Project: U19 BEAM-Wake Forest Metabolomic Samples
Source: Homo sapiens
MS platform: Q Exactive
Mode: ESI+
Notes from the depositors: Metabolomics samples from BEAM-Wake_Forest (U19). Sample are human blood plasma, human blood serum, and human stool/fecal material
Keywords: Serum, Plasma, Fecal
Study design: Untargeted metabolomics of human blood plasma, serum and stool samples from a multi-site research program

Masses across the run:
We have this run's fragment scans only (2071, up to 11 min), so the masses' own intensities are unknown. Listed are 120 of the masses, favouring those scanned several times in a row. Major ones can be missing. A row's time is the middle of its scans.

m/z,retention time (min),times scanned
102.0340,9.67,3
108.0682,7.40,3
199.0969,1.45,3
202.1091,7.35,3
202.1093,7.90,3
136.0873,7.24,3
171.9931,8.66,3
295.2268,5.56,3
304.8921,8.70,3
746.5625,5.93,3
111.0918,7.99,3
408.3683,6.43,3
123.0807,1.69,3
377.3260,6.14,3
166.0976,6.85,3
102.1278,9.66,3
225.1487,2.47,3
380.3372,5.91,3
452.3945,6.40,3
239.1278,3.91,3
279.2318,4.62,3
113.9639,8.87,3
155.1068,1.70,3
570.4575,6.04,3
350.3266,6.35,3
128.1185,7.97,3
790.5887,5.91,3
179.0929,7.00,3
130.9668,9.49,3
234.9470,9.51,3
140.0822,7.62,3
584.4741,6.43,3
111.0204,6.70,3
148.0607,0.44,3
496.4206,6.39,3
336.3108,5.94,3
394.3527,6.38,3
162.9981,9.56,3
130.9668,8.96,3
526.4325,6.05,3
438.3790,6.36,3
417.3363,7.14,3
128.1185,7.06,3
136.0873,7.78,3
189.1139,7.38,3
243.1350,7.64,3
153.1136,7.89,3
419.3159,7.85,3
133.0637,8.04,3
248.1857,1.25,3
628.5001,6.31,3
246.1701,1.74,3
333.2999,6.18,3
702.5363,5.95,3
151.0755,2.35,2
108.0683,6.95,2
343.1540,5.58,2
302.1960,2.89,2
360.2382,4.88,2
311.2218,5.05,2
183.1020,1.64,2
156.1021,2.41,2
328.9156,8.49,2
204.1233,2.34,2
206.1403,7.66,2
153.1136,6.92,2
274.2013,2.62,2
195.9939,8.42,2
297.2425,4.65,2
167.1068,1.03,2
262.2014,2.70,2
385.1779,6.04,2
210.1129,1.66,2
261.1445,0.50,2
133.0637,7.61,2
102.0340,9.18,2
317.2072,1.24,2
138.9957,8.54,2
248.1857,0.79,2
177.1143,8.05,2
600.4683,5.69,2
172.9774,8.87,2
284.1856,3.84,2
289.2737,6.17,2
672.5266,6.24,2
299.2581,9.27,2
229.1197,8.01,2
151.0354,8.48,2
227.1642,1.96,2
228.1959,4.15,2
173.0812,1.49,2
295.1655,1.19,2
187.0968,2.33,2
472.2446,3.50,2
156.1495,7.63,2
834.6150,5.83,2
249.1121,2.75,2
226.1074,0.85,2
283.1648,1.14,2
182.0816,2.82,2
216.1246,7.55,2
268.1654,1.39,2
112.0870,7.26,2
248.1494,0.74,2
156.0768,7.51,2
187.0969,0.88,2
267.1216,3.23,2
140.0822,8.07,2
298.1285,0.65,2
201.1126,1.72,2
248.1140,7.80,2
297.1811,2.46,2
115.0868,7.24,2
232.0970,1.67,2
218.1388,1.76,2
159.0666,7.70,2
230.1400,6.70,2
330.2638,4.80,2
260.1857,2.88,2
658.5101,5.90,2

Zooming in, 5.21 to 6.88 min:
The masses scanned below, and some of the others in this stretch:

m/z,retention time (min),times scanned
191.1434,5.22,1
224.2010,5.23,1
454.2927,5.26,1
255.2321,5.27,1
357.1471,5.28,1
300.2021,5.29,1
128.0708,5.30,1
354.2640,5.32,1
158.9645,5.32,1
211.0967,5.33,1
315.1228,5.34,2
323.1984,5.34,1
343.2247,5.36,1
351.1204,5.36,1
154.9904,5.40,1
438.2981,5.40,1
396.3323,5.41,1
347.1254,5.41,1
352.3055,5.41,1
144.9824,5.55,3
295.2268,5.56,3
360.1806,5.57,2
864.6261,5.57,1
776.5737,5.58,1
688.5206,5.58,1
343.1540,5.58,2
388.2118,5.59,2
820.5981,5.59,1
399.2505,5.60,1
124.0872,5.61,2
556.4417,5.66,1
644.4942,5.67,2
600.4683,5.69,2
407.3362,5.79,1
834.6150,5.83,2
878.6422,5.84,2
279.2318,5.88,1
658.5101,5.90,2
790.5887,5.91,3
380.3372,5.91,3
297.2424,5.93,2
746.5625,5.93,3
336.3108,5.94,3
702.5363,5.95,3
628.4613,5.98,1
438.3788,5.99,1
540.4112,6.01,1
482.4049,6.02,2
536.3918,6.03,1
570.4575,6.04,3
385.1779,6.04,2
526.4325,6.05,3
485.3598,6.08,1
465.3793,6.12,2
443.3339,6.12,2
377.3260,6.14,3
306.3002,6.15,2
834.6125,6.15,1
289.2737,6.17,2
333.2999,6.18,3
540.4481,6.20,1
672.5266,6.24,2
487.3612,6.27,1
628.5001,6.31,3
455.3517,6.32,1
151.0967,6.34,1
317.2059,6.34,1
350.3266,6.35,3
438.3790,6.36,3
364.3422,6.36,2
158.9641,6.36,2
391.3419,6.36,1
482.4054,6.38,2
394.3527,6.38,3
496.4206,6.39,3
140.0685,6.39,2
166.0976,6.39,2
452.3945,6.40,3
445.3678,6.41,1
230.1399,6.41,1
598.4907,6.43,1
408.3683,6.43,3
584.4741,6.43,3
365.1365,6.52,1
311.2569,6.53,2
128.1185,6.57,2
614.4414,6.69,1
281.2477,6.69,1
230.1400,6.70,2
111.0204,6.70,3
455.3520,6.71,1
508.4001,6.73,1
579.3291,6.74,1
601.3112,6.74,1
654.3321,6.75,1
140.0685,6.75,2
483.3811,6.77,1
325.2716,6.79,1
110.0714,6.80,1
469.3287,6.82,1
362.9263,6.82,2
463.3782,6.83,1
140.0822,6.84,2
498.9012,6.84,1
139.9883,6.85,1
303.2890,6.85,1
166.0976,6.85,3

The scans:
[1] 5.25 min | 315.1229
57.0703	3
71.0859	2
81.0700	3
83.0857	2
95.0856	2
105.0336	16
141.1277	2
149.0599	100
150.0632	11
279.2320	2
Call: [M+H]+ of C18H18O5, probably Diethylene glycol dibenzoate, O=C(OCCOCCOC(=O)c1ccccc1)c1ccccc1. (p = 0.83).
Fragment ions:
- 105.0336: C7H5O+ benzoyl
- 149.0599: C9H9O2+
Possible structures for C18H18O5 [M+H]+ (probability):
- Diethylene glycol dibenzoate, O=C(OCCOCCOC(=O)c1ccccc1)c1ccccc1 83%
- none of these 17%

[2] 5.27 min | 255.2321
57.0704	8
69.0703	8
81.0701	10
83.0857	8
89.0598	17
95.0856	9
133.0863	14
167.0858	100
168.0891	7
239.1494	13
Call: Ion formula C16H31O2+; adduct and structure open. Some main peaks are unassigned, so the spectrum may be mixed.

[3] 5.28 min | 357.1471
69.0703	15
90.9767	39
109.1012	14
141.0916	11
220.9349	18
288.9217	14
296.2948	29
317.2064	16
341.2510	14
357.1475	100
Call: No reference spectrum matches. No confident formula. Small ions: 141.0916 C8H13O2+, 109.1012 C8H13+, 69.0703 C5H9+.

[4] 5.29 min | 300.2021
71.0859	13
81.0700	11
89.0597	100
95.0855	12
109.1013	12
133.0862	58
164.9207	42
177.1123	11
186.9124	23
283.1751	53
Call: Tentatively Hexaethylene glycol, OCCOCCOCCOCCOCCOCCO (C12H26O7, [M+NH4]+). (p = 0.64). Class: Organooxygen compounds.
Fragment ions:
- 71.0859: C5H11+
- 81.0700: C6H9+
- 89.0597: C4H9O2+
- 95.0855: C7H11+
- 109.1013: C8H13+
- 133.0862: C6H13O3+
- 283.1751: C12H27O7+ loss of NH3
Possible structures for C12H26O7 [M+NH4]+ (probability):
- Hexaethylene glycol, OCCOCCOCCOCCOCCOCCO 64%
- none of these 36%

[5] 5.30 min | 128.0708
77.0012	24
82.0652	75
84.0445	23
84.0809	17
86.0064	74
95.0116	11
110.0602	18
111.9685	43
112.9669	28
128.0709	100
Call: Ion formula probably C6H10NO2+. This scan alone may not settle the call.

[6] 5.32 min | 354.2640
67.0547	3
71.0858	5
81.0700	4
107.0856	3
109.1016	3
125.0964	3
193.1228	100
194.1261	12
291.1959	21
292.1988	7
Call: Ion C20H36NO4+, likely [M+NH4]+ of C20H32O4; structure open. (p = 0.89).
Fragment ions:
- 71.0858: C5H11+
- 81.0700: C6H9+
- 193.1228: C12H17O2+
- 291.1959: C18H27O3+

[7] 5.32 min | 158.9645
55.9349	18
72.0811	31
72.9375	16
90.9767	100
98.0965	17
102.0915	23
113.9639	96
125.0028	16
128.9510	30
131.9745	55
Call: Likely salt cluster ion. (p = 0.80)

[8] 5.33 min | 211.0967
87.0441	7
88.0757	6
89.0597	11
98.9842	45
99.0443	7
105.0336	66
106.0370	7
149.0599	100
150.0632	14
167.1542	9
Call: Ion C11H15O4+, likely [M+H]+ of C11H14O4; structure open. (p = 0.82).
Fragment ions:
- 87.0441: C4H7O2+
- 89.0597: C4H9O2+
- 99.0443: C5H7O2+
- 105.0336: C7H5O+
- 149.0599: C9H9O2+ loss of C2H6O2
Possible structures for C11H14O4 [M+H]+ (probability):
- 2-(2-Hydroxyethoxy)ethyl benzoate, O=C(OCCOCCO)c1ccccc1 31%
- none of these 69%

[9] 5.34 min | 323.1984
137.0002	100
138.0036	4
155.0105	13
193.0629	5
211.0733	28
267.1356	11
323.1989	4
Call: [M+H]+ of C15H31O5P, probably butyl 3-dibutoxyphosphorylpropanoate, CCCCOC(=O)CCP(=O)(OCCCC)OCCCC. (p = 0.73). Class: Organic phosphonic acids and derivatives.
Fragment ions:
- 137.0002: C3H6O4P+
- 155.0105: C3H8O5P+
- 193.0629: C7H14O4P+
- 211.0733: C7H16O5P+
- 267.1356: C11H24O5P+ loss of C4H8
- 323.1989: C15H32O5P+ precursor
Possible structures for C15H31O5P [M+H]+ (probability):
- butyl 3-dibutoxyphosphorylpropanoate, CCCCOC(=O)CCP(=O)(OCCCC)OCCCC 73%
- none of these 27%

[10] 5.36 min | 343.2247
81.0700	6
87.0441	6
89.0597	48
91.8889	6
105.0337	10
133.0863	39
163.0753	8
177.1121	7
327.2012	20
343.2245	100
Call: Ion C20H32NaO3+, likely [M+Na]+ of C20H32O3; structure open. (p = 0.73).
Fragment ions:
- 81.0700: C6H9+
- 87.0441: C4H7O2+
- 105.0337: C7H5O+
- 163.0753: C10H11O2+
- 343.2245: C20H32NaO3+ precursor

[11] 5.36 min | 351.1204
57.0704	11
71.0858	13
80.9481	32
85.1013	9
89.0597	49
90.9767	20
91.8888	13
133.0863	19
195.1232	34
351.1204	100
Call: Ion formula C19H20NaO5+; adduct and structure open. This ion alone may not settle the call.

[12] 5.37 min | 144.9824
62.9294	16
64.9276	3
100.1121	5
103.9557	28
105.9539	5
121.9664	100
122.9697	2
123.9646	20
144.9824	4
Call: Likely inorganic or metal-containing ion. (p = 0.80)

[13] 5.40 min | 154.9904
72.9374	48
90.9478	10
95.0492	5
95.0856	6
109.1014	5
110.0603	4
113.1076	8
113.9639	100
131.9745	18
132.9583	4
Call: Likely inorganic or metal-containing ion. (p = 0.80)

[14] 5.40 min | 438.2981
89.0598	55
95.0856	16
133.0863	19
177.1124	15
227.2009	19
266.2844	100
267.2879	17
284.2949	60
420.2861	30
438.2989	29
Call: Probably LPE O-16:1, C21H44NO6P, as [M+H]+. This scan alone may not settle the call. (p = 0.76).
Fragment ions:
- 95.0856: C7H11+
- 227.2009: C14H27O2+
- 266.2844: C18H36N+
- 284.2949: C18H38NO+
- 438.2989: C21H45NO6P+ precursor

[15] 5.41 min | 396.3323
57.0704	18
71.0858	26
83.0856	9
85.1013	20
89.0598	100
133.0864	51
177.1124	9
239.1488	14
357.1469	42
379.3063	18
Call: [M+NH4]+ of C20H42O6; a weak lead is 2-[2-[2-[2-(2-decoxyethoxy)ethoxy]ethoxy]ethoxy]ethanol, CCCCCCCCCCOCCOCCOCCOCCOCCO or something close to it. (p = 0.64). Class: Organooxygen compounds.
Fragment ions:
- 57.0704: C4H9+
- 71.0858: C5H11+
- 83.0856: C6H11+
- 85.1013: C6H13+
- 89.0598: C4H9O2+
- 133.0864: C6H13O3+
- 177.1124: C8H17O4+
- 239.1488: C10H23O6+
- 379.3063: C20H43O6+ loss of NH3

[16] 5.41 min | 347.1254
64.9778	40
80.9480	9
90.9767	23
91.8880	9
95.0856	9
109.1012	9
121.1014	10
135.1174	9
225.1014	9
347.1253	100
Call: Ion formula probably C17H24KO5+. This ion alone may not settle the call.

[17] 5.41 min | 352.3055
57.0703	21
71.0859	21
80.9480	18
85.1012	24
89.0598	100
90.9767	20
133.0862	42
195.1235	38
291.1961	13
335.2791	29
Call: [M+NH4]+ of C18H38O5; a weak lead is 2-[2-[2-(2-decoxyethoxy)ethoxy]ethoxy]ethanol, CCCCCCCCCCOCCOCCOCCOCCO or something close to it. (p = 0.61). Class: Organooxygen compounds.
Fragment ions:
- 57.0703: C4H9+
- 71.0859: C5H11+
- 85.1012: C6H13+
- 195.1235: C8H19O5+
- 335.2791: C18H39O5+ loss of NH3

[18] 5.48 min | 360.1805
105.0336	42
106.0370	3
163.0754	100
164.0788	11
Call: Tentatively Di(propylene glycol) dibenzoate, CC(COCC(C)OC(=O)c1ccccc1)OC(=O)c1ccccc1 (C20H22O5, [M+NH4]+). (p = 0.63).
Fragment ions:
- 105.0336: C7H5O+
- 163.0754: C10H11O2+
Possible structures for C20H22O5 [M+NH4]+ (probability):
- Di(propylene glycol) dibenzoate, CC(COCC(C)OC(=O)c1ccccc1)OC(=O)c1ccccc1 63%
- 2-(2-benzoyloxypropoxy)propyl benzoate, CC(COC(=O)c1ccccc1)OCC(C)OC(=O)c1ccccc1 14%
- 2-(1-benzoyloxypropan-2-yloxy)propyl benzoate, CC(COC(=O)c1ccccc1)OC(C)COC(=O)c1ccccc1 6%
- 3-(3-benzoyloxypropoxy)propyl benzoate, O=C(OCCCOCCCOC(=O)c1ccccc1)c1ccccc1 4%
- none of these 13%

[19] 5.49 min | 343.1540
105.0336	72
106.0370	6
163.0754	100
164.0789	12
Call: Appears at about the same time as scan 18, and together they fit one molecule, C20H22O5, as [M+NH4]+ there and [M+H]+ here. Tentatively Di(propylene glycol) dibenzoate, CC(COCC(C)OC(=O)c1ccccc1)OC(=O)c1ccccc1 (C20H22O5, [M+H]+). (p = 0.61). Class: Benzene and substituted derivatives.
Fragment ions:
- 105.0336: C7H5O+
- 163.0754: C10H11O2+
Possible structures for C20H22O5 [M+H]+ (probability):
- Di(propylene glycol) dibenzoate, CC(COCC(C)OC(=O)c1ccccc1)OC(=O)c1ccccc1 61%
- 2-(2-benzoyloxypropoxy)propyl benzoate, CC(COC(=O)c1ccccc1)OCC(C)OC(=O)c1ccccc1 11%
- 3-(3-benzoyloxypropoxy)propyl benzoate, O=C(OCCCOCCCOC(=O)c1ccccc1)c1ccccc1 10%
- 2-(1-benzoyloxypropan-2-yloxy)propyl benzoate, CC(COC(=O)c1ccccc1)OC(C)COC(=O)c1ccccc1 9%
- none of these 9%

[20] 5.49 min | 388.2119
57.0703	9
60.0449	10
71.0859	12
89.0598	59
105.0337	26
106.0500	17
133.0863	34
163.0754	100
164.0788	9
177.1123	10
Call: Ion formula probably C22H30NO5+. (p = 0.71).
Fragment ions:
- 57.0703: C4H9+
- 71.0859: C5H11+
- 105.0337: C7H5O+
- 163.0754: C10H11O2+

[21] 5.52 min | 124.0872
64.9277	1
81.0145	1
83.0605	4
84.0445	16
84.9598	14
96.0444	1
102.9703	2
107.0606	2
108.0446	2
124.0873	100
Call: Ion formula probably C6H10N3+. This spectrum alone may not be enough to confirm it.

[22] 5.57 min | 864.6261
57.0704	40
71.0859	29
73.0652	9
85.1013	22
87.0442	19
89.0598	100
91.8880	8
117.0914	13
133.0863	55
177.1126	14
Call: Ion C42H90NO16+, likely [M+NH4]+ of C42H86O16; structure open. (p = 0.87). Class: Organooxygen compounds.
Fragment ions:
- 57.0704: C4H9+
- 71.0859: C5H11+
- 73.0652: C4H9O+
- 85.1013: C6H13+
- 87.0442: C4H7O2+
- 89.0598: C4H9O2+
- 117.0914: C6H13O2+
- 133.0863: C6H13O3+
- 177.1126: C8H17O4+

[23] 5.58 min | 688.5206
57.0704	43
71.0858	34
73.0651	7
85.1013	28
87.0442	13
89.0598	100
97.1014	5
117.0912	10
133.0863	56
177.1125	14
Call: [M+NH4]+ of C34H70O12; a weak lead is CCCCCCCCCCCCOCCOCCOCCOCCOCCOCCOCCOCCOCCOCCOCCO or something close to it. (p = 0.57). Class: Organooxygen compounds.
Fragment ions:
- 57.0704: C4H9+
- 71.0858: C5H11+
- 73.0651: C4H9O+
- 85.1013: C6H13+
- 87.0442: C4H7O2+
- 89.0598: C4H9O2+
- 97.1014: C7H13+
- 117.0912: C6H13O2+
- 133.0863: C6H13O3+
- 177.1125: C8H17O4+

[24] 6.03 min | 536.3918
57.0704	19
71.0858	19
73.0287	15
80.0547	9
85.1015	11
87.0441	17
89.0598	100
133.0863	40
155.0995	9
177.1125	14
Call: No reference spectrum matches. No confident formula. Small ions: 133.0863 C6H13O3+, 89.0598 C4H9O2+, 87.0441 C4H7O2+, 85.1015 C6H13+, 73.0287 C3H5O2+, 71.0858 C5H11+, 57.0704 C4H9+. Possible markers: 133.0863 (polyethylene glycol unit), 89.0598 (polyethylene glycol unit).

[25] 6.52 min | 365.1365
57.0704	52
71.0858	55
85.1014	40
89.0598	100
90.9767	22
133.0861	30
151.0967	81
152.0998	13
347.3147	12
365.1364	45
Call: Ion formula probably C20H22NaO5+. (p = 0.66).
Fragment ions:
- 57.0704: C4H9+
- 71.0858: C5H11+
- 85.1014: C6H13+
- 151.0967: C6H15O4+
- 365.1364: C20H22NaO5+ precursor

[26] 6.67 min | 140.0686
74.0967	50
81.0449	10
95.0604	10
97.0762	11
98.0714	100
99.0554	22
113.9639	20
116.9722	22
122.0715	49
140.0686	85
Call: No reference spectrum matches. No confident formula. Small ions: 99.0554 C4H7N2O+, 98.0714 C4H8N3+, 95.0604 C5H7N2+, 81.0449 C4H5N2+.

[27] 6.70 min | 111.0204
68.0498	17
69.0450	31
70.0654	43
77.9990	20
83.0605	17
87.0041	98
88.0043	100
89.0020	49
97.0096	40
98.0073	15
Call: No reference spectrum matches. No confident formula.

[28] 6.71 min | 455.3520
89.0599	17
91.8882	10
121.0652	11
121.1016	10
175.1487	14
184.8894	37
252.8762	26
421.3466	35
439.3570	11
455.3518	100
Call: Ion formula C30H47O3+; adduct and structure open.

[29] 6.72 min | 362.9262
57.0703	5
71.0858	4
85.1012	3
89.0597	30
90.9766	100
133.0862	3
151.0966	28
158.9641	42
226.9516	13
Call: Likely salt cluster ion. (p = 0.94)

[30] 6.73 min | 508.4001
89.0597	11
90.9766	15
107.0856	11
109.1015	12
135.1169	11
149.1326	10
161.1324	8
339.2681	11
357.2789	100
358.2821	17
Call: Ion C30H54NO5+, likely [M+NH4]+ of C30H50O5; structure open. Some main peaks are unassigned, so the spectrum may be mixed.

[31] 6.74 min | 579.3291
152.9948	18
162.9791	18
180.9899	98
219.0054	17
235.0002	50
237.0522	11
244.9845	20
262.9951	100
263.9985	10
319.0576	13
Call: Ion formula probably C28H52O10P+. (p = 0.67).
Fragment ions:
- 152.9948: C3H6O5P+
- 162.9791: C4H4O5P+
- 180.9899: C4H6O6P+
- 219.0054: C7H8O6P+
- 235.0002: C7H8O7P+
- 237.0522: C8H14O6P+
- 244.9845: C8H6O7P+
- 262.9951: C8H8O8P+

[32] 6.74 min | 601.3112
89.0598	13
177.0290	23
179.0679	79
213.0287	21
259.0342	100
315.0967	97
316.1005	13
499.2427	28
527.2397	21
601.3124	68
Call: Ion C28H51NaO10P+, likely [M+Na]+ of C28H51O10P; structure open. (p = 0.72).
Fragment ions:
- 89.0598: C4H9O2+
- 177.0290: C4H11NaO4P+
- 179.0679: C8H12NaO3+
- 213.0287: C7H11NaO4P+
- 259.0342: C8H13NaO6P+
- 315.0967: C12H21NaO6P+
- 499.2427: C23H41NaO8P+
- 527.2397: C24H41NaO9P+ loss of C4H10O
- 601.3124: C28H51NaO10P+ precursor

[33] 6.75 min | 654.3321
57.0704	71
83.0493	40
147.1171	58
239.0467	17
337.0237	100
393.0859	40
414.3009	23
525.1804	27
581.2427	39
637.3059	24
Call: Ion formula probably C33H54NO8P2+. (p = 0.76).
Fragment ions:
- 57.0704: C4H9+
- 83.0493: C5H7O+
- 147.1171: C11H15+
- 239.0467: C11H12O4P+
- 337.0237: C11H15O8P2+
- 393.0859: C15H23O8P2+
- 414.3009: C26H40NO3+
- 525.1804: C25H35O8P2+
- 581.2427: C29H43O8P2+ loss of C4H11N
- 637.3059: C33H51O8P2+ loss of NH3

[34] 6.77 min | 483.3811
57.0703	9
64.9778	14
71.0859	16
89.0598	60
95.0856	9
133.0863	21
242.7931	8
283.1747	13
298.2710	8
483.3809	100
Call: Ion formula probably C30H52NaO3+. This scan alone may not settle the call. (p = 0.81).
Fragment ions:
- 57.0703: C4H9+
- 71.0859: C5H11+
- 95.0856: C7H11+
- 483.3809: C30H52NaO3+ precursor

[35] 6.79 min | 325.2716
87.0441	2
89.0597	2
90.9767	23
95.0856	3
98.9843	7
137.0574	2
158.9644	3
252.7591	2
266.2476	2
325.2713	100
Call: Ion formula C18H38NaO3+; adduct and structure open. This ion alone may not settle the call.

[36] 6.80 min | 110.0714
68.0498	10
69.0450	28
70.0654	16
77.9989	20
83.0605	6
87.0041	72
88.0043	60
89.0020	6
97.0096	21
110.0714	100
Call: Ion formula C5H8N3+; adduct and structure open. This scan alone may not settle the call. Some main peaks are unassigned, so the spectrum may be mixed.

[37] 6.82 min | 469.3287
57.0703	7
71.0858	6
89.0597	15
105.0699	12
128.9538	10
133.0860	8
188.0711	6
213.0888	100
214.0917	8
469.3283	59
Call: Ion formula probably C28H46NaO4+. (p = 0.58).
Fragment ions:
- 57.0703: C4H9+
- 71.0858: C5H11+
- 105.0699: C8H9+
- 213.0888: C12H14NaO2+
- 469.3283: C28H46NaO4+ precursor

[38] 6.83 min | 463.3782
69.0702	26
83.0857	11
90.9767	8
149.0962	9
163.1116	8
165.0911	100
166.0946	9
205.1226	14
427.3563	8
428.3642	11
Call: [M+H]+ of C29H50O4; a weak lead is Cc1c(C)c2c(c(C)c1O)CCC(C)(CCCC(C)CCCC(C)(O)CCCC(C)(C)O)O2 or something close to it. (p = 0.51).
Fragment ions:
- 69.0702: C5H9+
- 83.0857: C6H11+
- 149.0962: C10H13O+
- 163.1116: C11H15O+
- 165.0911: C10H13O2+
- 205.1226: C13H17O2+
- 427.3563: C29H47O2+ loss of 2 H2O
- 428.3642: C29H48O2+•
Possible structures for C29H50O4 [M+H]+ (probability):
- Cc1c(C)c2c(c(C)c1O)CCC(C)(CCCC(C)CCCC(C)(O)CCCC(C)(C)O)O2 15%
- Cc1c(C)c2c(c(C)c1O)CCC(C)(CCCC(C)CC(O)CC(C)CCCC(C)(C)O)O2 5%
- none of these 80%

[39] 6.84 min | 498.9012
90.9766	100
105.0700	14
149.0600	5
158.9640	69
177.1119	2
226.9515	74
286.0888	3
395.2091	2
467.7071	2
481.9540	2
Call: Likely salt cluster ion. (p = 0.96)

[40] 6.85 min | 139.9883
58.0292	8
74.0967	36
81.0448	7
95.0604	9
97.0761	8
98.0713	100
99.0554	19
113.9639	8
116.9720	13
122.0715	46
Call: Likely inorganic or metal-containing ion. This scan alone may not settle the call. (p = 0.76)

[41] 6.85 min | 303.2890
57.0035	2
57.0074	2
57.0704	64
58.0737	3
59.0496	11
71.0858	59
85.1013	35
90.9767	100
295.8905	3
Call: Ion formula C18H39O3+; adduct and structure open. (p = 0.99). Class: Organooxygen compounds.
Fragment ions:
- 57.0704: C4H9+
- 59.0496: C3H7O+
- 71.0858: C5H11+
- 85.1013: C6H13+

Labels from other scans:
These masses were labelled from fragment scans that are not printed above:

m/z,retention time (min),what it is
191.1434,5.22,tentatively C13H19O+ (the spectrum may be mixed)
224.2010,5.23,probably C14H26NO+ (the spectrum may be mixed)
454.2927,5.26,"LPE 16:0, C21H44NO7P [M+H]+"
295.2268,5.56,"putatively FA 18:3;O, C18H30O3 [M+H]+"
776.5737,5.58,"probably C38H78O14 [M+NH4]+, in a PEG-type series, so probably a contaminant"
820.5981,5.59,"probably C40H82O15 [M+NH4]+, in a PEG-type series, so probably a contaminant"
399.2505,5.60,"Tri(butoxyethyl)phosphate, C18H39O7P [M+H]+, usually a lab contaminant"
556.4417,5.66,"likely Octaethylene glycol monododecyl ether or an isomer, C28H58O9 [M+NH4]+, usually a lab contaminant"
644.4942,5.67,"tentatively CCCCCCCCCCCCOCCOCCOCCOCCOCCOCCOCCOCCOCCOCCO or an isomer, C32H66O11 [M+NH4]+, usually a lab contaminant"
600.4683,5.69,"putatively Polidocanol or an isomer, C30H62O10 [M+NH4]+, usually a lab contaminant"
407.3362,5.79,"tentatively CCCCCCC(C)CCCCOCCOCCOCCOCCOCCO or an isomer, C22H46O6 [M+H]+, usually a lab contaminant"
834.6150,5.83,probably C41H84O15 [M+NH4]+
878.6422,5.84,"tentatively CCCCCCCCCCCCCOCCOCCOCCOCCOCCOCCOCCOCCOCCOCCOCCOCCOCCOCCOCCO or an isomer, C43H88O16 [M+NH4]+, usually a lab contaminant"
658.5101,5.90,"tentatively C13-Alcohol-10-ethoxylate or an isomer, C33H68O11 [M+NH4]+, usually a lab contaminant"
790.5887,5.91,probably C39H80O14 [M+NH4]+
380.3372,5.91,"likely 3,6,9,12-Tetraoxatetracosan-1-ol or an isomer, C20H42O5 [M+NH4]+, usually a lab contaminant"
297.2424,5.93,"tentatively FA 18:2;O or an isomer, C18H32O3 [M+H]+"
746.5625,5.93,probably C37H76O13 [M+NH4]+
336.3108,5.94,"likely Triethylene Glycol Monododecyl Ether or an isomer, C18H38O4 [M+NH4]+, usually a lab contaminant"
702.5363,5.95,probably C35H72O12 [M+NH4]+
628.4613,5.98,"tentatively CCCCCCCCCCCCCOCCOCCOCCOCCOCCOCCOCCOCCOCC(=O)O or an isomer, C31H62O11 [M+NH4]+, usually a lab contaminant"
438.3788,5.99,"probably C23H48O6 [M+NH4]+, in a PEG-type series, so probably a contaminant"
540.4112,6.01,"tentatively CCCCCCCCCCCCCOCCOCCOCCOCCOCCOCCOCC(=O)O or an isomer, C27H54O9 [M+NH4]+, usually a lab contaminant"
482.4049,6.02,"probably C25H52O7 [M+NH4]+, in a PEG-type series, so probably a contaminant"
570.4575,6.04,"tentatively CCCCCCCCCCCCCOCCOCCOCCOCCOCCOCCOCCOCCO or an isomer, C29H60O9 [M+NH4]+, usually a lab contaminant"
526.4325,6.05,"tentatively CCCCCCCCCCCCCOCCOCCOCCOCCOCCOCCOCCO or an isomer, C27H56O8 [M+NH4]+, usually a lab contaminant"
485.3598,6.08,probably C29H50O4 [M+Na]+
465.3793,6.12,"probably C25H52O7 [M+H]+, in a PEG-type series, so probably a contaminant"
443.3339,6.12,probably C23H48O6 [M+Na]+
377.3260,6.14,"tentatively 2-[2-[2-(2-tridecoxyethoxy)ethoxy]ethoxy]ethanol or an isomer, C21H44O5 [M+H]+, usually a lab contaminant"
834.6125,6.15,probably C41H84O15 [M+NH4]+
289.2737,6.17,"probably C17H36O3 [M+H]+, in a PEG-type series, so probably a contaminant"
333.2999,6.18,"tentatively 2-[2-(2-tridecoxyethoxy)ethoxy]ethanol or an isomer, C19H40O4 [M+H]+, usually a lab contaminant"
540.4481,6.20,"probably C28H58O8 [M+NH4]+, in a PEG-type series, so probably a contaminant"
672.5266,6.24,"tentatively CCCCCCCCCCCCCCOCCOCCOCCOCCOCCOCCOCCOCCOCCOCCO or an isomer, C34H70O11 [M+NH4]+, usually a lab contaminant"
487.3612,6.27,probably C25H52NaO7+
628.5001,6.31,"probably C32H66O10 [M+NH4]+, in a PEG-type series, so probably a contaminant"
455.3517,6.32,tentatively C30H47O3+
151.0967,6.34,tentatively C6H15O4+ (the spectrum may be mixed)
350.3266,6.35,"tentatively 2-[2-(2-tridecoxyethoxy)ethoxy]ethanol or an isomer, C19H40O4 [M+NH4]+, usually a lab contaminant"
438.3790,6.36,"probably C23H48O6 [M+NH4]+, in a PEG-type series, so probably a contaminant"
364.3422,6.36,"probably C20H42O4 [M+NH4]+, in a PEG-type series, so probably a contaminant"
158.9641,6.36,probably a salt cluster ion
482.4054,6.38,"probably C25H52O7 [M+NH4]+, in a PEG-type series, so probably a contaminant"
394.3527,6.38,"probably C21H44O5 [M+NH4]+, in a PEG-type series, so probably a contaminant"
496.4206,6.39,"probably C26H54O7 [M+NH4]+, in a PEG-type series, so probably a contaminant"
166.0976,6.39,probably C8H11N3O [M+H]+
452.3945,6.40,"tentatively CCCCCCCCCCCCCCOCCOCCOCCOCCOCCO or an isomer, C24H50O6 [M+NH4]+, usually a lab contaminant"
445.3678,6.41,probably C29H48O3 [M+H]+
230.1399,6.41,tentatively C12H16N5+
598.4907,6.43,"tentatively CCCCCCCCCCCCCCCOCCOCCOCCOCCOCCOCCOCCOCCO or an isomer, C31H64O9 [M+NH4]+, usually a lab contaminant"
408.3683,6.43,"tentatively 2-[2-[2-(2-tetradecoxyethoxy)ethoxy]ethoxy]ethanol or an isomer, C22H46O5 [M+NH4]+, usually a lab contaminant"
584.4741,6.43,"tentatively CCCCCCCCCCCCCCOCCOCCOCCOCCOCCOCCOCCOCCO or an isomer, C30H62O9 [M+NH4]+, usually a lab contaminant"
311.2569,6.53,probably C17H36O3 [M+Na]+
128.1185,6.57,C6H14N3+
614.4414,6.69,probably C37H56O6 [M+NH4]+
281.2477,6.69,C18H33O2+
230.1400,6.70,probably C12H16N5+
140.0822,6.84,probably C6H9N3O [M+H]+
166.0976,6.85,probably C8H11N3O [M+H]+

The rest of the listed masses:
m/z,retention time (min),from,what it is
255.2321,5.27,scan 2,probably C16H31O2+ (the spectrum may be mixed)
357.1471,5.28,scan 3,unknown
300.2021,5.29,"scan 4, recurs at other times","tentatively Hexaethylene glycol, C12H26O7 [M+NH4]+, usually a lab contaminant (perhaps background, or a peak's tail)"
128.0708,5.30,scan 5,tentatively C6H10NO2+
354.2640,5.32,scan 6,probably C20H32O4 [M+NH4]+
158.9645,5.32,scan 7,probably a salt cluster ion
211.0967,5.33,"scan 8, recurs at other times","probably C11H14O4 [M+H]+ (perhaps background, or a peak's tail)"
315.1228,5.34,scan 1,"likely Diethylene glycol dibenzoate, C18H18O5 [M+H]+, usually a lab contaminant"
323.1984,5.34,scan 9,"likely butyl 3-dibutoxyphosphorylpropanoate, C15H31O5P [M+H]+, usually a lab contaminant"
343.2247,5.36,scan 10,probably C20H32O3 [M+Na]+
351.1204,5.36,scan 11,probably C19H20NaO5+
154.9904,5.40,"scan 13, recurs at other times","probably an inorganic or metal-containing ion (perhaps background, or a peak's tail)"
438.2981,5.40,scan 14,"likely LPE O-16:1, C21H44NO6P [M+H]+"
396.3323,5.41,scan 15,"tentatively 2-[2-[2-[2-(2-decoxyethoxy)ethoxy]ethoxy]ethoxy]ethanol or an isomer, C20H42O6 [M+NH4]+, usually a lab contaminant"
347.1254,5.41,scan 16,tentatively C17H24KO5+
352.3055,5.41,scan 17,"tentatively 2-[2-[2-(2-decoxyethoxy)ethoxy]ethoxy]ethanol or an isomer, C18H38O5 [M+NH4]+, usually a lab contaminant"
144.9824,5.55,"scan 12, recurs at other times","probably an inorganic or metal-containing ion (perhaps background, or a peak's tail)"
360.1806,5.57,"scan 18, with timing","probably [M+NH4]+ of the molecule that gives 343.1540 (tentatively Di(propylene glycol) dibenzoate), usually a lab contaminant"
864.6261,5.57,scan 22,"probably C42H86O16 [M+NH4]+, in a PEG-type series, so probably a contaminant"
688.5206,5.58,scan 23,"tentatively CCCCCCCCCCCCOCCOCCOCCOCCOCCOCCOCCOCCOCCOCCOCCO or an isomer, C34H70O12 [M+NH4]+, usually a lab contaminant"
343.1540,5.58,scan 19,"tentatively Di(propylene glycol) dibenzoate, C20H22O5 [M+H]+, usually a lab contaminant"
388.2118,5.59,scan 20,tentatively C22H30NO5+
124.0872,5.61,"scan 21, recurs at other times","tentatively C6H10N3+ (perhaps background, or a peak's tail)"
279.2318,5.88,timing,probably [M+H-H2O]+ of the molecule that gives 297.2424 (tentatively FA 18:2;O or an isomer)
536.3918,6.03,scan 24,unknown
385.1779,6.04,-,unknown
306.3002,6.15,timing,"probably [M+NH4]+ of the molecule that gives 289.2737 (C17H36O3), in a PEG-type series, so probably a contaminant"
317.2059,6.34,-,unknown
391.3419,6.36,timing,"probably [M+H]+ of the molecule that gives 408.3683 (C22H46O5), usually a lab contaminant"
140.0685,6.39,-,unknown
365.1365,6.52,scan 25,tentatively C20H22NaO5+
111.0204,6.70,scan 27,unknown
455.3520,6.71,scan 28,probably C30H47O3+
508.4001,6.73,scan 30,probably C30H50O5 [M+NH4]+ (the spectrum may be mixed)
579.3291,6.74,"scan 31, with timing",probably [M+H]+ of the molecule that gives 601.3112 (C28H51O10P)
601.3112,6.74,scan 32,probably C28H51O10P [M+Na]+
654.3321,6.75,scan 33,tentatively C33H54NO8P2+
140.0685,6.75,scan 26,unknown
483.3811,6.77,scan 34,tentatively C30H52NaO3+
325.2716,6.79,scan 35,probably C18H38NaO3+
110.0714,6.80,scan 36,probably C5H8N3+ (the spectrum may be mixed)
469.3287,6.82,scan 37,tentatively C28H46NaO4+
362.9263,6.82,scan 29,probably a salt cluster ion
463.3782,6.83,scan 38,"tentatively Cc1c(C)c2c(c(C)c1O)CCC(C)(CCCC(C)CCCC(C)(O)CCCC(C)(C)O)O2 or an isomer, C29H50O4 [M+H]+"
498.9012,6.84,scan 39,probably a salt cluster ion
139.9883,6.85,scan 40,probably an inorganic or metal-containing ion
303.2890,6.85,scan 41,C18H39O3+

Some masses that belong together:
- At 5.58 min, 2 masses probably come from one molecule, tentatively Di(propylene glycol) dibenzoate (C20H22O5), usually a lab contaminant: 343.1540 [M+H]+ and 360.1806 [M+NH4]+.
- At 5.93 min, 2 masses probably come from one molecule, tentatively FA 18:2;O or an isomer (C18H32O3): 297.2424 [M+H]+ and 279.2318 [M+H-H2O]+.
- At 6.17 min, 2 masses probably come from one molecule, C17H36O3, in a PEG-type series, so probably a contaminant: 289.2737 [M+H]+ and 306.3002 [M+NH4]+.
- At 6.43 min, 2 masses probably come from one molecule, tentatively 2-[2-[2-(2-tetradecoxyethoxy)ethoxy]ethoxy]ethanol or an isomer (C22H46O5), usually a lab contaminant: 408.3683 [M+NH4]+ and 391.3419 [M+H]+.
- At 6.74 min, 2 masses probably come from one molecule, C28H51O10P: 601.3112 [M+Na]+ and 579.3291 [M+H]+.